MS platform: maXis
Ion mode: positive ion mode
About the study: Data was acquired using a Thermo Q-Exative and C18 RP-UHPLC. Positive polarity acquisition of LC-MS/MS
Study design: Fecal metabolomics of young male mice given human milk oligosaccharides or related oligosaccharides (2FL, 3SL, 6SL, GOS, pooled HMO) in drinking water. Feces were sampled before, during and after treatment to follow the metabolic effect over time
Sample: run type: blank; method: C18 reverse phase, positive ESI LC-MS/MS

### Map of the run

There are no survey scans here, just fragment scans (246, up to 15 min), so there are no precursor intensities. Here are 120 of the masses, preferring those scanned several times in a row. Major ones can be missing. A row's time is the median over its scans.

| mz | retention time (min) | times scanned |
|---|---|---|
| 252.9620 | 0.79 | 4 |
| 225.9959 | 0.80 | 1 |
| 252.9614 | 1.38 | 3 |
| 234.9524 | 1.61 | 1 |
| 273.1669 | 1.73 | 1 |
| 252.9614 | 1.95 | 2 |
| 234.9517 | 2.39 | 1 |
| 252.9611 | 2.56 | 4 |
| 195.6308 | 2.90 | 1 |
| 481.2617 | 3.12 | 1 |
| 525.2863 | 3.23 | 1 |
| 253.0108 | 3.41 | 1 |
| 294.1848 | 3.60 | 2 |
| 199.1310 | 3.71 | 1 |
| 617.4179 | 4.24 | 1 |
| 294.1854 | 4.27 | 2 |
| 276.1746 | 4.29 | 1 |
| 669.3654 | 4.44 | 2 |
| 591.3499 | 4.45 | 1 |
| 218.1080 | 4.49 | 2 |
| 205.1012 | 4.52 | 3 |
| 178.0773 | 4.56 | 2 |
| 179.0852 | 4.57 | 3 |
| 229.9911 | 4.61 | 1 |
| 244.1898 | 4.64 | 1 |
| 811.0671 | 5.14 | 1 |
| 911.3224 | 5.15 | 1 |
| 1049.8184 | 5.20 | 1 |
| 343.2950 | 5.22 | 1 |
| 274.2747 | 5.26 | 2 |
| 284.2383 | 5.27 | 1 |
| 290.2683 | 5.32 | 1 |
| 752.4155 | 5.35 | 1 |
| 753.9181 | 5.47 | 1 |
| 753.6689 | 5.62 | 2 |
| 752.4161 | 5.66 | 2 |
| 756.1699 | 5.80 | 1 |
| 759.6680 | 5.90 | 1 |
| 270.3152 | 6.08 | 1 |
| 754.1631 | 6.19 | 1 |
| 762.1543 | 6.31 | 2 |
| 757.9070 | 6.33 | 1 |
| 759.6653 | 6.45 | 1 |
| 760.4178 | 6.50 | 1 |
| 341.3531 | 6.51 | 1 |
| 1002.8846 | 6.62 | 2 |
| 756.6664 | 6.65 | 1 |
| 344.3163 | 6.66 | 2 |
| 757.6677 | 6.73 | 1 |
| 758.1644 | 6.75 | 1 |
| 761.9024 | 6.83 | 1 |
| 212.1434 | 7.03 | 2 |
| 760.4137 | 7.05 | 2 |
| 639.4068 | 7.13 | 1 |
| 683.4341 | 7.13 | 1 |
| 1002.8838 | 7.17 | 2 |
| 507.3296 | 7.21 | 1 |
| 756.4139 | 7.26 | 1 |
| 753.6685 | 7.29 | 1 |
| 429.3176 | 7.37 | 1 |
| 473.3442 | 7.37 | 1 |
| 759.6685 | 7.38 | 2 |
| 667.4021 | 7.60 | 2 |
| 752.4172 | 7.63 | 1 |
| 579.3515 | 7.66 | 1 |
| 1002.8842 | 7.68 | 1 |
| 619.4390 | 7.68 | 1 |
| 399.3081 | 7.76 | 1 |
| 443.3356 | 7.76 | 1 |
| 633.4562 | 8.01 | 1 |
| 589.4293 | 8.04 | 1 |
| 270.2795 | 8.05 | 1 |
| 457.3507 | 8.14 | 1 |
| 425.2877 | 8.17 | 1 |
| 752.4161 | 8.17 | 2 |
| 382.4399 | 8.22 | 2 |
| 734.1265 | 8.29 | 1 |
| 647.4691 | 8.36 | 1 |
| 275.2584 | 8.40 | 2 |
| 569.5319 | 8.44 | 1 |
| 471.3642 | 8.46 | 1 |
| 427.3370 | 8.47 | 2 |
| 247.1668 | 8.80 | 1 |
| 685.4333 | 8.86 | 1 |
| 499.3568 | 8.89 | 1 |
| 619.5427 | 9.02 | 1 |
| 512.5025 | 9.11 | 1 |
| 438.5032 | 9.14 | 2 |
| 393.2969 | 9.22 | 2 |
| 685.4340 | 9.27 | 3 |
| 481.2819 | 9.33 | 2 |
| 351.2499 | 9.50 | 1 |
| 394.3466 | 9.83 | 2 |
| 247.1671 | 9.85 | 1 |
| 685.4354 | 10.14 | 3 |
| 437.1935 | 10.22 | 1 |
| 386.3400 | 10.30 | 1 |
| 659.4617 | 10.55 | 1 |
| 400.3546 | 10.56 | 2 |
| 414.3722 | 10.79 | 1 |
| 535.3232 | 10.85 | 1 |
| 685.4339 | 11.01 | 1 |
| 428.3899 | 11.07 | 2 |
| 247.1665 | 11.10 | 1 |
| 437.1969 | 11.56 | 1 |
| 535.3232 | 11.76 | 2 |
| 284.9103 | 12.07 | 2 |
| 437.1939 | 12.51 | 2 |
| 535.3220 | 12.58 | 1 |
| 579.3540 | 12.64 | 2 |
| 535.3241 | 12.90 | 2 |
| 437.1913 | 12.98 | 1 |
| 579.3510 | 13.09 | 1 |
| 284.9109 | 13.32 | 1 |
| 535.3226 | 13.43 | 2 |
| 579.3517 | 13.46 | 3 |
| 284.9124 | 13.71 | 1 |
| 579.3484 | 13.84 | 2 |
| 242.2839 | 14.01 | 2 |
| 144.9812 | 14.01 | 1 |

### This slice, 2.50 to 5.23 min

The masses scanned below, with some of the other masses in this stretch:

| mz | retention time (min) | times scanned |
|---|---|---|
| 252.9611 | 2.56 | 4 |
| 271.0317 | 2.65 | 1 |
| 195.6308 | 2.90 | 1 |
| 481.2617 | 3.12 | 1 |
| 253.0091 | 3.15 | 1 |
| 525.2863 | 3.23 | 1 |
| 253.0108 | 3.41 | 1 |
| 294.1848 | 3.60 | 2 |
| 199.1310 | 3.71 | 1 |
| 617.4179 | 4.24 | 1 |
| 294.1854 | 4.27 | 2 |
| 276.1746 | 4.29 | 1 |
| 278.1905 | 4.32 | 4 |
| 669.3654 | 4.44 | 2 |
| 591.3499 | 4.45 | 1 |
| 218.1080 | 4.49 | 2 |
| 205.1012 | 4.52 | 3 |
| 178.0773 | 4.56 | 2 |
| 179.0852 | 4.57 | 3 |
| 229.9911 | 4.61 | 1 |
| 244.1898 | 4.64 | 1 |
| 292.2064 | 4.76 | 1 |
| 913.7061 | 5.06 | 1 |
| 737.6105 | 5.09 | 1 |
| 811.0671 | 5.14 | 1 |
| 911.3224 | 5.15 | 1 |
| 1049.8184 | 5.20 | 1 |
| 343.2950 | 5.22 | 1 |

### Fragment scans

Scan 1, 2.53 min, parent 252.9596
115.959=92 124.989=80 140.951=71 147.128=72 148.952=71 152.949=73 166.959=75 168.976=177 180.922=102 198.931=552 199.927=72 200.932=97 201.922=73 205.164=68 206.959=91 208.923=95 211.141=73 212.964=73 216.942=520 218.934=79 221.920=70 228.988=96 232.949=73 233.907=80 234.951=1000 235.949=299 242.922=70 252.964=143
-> Likely inorganic or metal-containing ion. A better scan would help confirm this.

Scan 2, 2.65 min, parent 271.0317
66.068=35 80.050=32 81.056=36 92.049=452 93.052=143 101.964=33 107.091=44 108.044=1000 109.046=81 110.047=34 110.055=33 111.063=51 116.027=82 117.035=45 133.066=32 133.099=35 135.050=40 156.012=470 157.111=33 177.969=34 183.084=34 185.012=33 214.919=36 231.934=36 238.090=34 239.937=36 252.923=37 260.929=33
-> [M+H]+ of C9H10N4O2S2; best candidate, uncertain: sulfamethizole, Cc1nnc(NS(=O)(=O)c2ccc(N)cc2)s1. Likely class: Benzene and substituted derivatives. A better scan would help confirm this.
Peak assignments:
  92.049 C6H6N+
  108.044 C6H6NO+
  116.027 C3H6N3S+
  156.012 C6H6NO2S+
Ranked candidates for C9H10N4O2S2 [M+H]+:
  sulfamethizole, Cc1nnc(NS(=O)(=O)c2ccc(N)cc2)s1, p=0.54
  none of these, p=0.46

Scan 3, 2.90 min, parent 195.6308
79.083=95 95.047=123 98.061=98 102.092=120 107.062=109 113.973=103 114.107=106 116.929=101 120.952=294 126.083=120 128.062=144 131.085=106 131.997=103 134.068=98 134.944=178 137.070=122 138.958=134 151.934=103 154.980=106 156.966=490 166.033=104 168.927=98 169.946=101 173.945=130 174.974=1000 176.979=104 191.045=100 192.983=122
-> Unknown.

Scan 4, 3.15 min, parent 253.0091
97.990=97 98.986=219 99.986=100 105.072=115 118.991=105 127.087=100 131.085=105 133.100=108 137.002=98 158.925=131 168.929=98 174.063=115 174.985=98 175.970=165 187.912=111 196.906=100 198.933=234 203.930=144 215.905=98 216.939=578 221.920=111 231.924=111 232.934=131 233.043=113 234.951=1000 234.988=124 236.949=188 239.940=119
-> No confident match or formula.

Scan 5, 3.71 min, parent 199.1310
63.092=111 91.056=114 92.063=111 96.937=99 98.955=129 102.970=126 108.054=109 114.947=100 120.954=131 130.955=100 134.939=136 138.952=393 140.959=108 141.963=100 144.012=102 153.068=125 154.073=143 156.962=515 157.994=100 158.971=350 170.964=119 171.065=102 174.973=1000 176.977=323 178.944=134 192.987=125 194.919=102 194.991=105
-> Precursor loses C2H7N to 154.073.

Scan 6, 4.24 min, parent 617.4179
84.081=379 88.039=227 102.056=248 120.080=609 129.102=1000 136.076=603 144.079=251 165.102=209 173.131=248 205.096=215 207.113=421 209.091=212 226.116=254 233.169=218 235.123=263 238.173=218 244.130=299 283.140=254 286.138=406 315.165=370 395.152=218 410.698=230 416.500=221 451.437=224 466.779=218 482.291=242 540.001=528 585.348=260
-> Low-mass fragments fit 102.056 C4H8NO2+, 88.039 C3H6NO2+, 84.081 C5H10N+.

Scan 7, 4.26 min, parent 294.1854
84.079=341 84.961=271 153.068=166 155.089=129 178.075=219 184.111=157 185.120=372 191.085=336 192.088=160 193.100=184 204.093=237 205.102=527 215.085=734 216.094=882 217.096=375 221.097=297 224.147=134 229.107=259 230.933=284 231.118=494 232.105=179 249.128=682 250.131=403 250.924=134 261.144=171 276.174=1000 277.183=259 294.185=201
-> C20H24NO+; most likely C20H23NO as [M+H]+. No structure assigned. Likely class: Dibenzocycloheptenes.
Peak assignments:
  184.111 C13H14N+
  191.085 C15H11+
  193.100 C15H13+
  205.102 C16H13+ loss of C4H11NO
  221.097 C16H13O+ loss of C4H11N
  231.118 C18H15+
  249.128 C18H17O+ loss of C2H7N
  276.174 C20H22N+ loss of H2O
  294.185 precursor
Ranked candidates for C20H23NO [M+H]+:
  E-10-Hydroxyamitriptyline, CN(C)CCC=C1c2ccccc2CC(O)c2ccccc21, p=0.46
  CNCCCC=C1c2ccccc2CC(O)c2ccccc21 (in silico), p=0.06
  CN(C)CCCC1(O)c2ccccc2C=Cc2ccccc21, p=0.05
  none of these, p=0.43

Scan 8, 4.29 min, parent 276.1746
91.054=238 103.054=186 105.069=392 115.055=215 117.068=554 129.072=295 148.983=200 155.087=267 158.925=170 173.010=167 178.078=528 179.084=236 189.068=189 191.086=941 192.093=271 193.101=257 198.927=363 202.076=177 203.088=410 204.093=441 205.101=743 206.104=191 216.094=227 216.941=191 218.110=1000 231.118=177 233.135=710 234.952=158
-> Elutes with scan 7, and together they fit one molecule, C20H23NO, as [M+H]+ there and [M+H-H2O]+ here. So this ion is probably C20H22N+.

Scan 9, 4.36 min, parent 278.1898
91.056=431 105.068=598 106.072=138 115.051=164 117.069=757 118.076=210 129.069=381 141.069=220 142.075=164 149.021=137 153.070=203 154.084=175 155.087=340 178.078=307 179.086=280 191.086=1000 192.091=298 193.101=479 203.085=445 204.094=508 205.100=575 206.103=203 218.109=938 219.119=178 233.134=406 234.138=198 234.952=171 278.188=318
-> The ion is C20H24N+. A better scan would help confirm this.
Peak assignments:
  117.069 C9H9+
  129.069 C10H9+
  141.069 C11H9+
  153.070 C12H9+
  179.086 C14H11+ loss of C6H13N
  191.086 C15H11+ loss of C5H13N
  193.101 C15H13+ loss of C5H11N
  205.100 C16H13+ loss of C4H11N
  233.134 C18H17+ loss of C2H7N
  278.188 precursor

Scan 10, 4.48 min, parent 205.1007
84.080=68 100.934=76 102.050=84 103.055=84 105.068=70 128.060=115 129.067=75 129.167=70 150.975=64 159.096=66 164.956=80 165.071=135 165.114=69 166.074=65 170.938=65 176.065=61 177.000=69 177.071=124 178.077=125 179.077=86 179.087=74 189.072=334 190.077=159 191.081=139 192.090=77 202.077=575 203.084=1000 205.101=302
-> Best ion formula, uncertain: C16H13+. A better scan would help confirm this.

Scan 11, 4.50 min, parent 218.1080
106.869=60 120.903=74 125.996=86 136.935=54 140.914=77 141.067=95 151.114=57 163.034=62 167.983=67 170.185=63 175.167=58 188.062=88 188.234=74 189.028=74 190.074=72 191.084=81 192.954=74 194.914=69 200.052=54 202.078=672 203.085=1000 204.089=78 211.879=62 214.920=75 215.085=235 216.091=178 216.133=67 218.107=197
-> Likely metal adduct ion.

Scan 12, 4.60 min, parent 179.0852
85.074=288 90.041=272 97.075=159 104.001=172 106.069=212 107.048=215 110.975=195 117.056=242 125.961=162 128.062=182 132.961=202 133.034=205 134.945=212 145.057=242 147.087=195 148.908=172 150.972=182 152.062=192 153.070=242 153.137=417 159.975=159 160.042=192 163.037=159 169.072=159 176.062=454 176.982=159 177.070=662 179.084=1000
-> Best ion formula, uncertain: C14H11+.

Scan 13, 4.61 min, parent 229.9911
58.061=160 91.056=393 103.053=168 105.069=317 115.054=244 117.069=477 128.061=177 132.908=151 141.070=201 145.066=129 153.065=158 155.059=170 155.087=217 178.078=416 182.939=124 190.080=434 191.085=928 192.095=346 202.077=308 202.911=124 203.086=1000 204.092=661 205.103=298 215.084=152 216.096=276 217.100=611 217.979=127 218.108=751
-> No confident match or formula.

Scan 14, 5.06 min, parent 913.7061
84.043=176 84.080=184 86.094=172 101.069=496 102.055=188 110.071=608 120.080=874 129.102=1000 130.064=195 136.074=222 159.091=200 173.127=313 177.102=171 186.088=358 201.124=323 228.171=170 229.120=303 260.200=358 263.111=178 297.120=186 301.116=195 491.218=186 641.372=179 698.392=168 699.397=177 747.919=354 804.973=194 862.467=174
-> Low-mass fragments fit 120.080 C8H10N+, 102.055 C4H8NO2+, 84.080 C5H10N+.

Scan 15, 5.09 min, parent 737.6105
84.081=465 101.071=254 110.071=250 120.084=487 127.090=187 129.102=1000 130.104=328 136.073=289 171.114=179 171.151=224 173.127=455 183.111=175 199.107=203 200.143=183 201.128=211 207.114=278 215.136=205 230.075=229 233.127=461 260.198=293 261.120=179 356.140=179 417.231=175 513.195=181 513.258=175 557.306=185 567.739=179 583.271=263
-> Low-mass fragments fit 101.071 C4H9N2O+, 84.081 C5H10N+.

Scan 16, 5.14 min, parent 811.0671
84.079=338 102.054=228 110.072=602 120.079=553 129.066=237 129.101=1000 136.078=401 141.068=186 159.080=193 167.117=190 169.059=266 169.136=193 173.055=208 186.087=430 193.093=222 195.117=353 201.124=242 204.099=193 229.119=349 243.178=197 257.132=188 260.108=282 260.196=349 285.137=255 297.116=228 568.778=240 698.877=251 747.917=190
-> Low-mass fragments fit 173.055 C6H9N2O4+, 102.054 C4H8NO2+.

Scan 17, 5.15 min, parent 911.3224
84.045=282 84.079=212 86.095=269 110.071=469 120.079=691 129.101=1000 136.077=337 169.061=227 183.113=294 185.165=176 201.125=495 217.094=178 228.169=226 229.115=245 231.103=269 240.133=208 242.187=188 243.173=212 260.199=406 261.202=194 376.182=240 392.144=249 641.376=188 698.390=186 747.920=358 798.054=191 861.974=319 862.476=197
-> Low-mass fragments fit 136.077 C8H10NO+, 84.045 C4H6NO+.

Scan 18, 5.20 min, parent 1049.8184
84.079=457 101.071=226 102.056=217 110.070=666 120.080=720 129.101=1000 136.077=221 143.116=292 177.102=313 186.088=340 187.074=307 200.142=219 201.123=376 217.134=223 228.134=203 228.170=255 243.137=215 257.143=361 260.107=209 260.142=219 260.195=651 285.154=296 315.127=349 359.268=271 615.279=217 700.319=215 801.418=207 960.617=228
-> Low-mass fragments fit 136.077 C8H10NO+, 102.056 C4H8NO2+, 101.071 C4H9N2O+.

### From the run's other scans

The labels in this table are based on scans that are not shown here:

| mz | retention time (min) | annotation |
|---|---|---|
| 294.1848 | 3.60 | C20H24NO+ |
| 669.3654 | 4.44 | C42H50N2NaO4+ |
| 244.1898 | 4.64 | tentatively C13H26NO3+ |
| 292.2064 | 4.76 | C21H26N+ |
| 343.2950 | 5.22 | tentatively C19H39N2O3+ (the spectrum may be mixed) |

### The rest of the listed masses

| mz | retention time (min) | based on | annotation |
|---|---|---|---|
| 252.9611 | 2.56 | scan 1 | probably an inorganic or metal-containing ion |
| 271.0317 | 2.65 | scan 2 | tentatively sulfamethizole, C9H10N4O2S2 [M+H]+, often an added standard |
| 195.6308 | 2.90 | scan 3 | not assigned |
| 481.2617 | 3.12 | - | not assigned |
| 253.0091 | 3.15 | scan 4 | not assigned |
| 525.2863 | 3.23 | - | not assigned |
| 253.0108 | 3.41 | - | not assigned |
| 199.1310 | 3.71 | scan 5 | not assigned |
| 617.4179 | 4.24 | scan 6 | not assigned |
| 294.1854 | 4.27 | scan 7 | probably C20H23NO [M+H]+ |
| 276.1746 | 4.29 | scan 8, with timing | probably [M+H-H2O]+ of the molecule that gives 294.1854 (C20H23NO) |
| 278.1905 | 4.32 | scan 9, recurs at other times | probably C20H24N+ (perhaps background, or a peak's tail) |
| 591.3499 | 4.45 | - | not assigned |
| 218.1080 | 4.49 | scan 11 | probably a metal adduct ion |
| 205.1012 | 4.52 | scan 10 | tentatively C16H13+ |
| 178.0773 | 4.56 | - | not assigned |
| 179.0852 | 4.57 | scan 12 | tentatively C14H11+ |
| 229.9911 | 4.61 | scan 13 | not assigned |
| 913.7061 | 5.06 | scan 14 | not assigned |
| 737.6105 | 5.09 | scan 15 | not assigned |
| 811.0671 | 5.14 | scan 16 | not assigned |
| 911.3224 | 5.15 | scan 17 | not assigned |
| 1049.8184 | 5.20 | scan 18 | not assigned |

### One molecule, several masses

- At 4.27 min, 2 masses probably come from one molecule, C20H23NO: 294.1854 [M+H]+ and 276.1746 [M+H-H2O]+.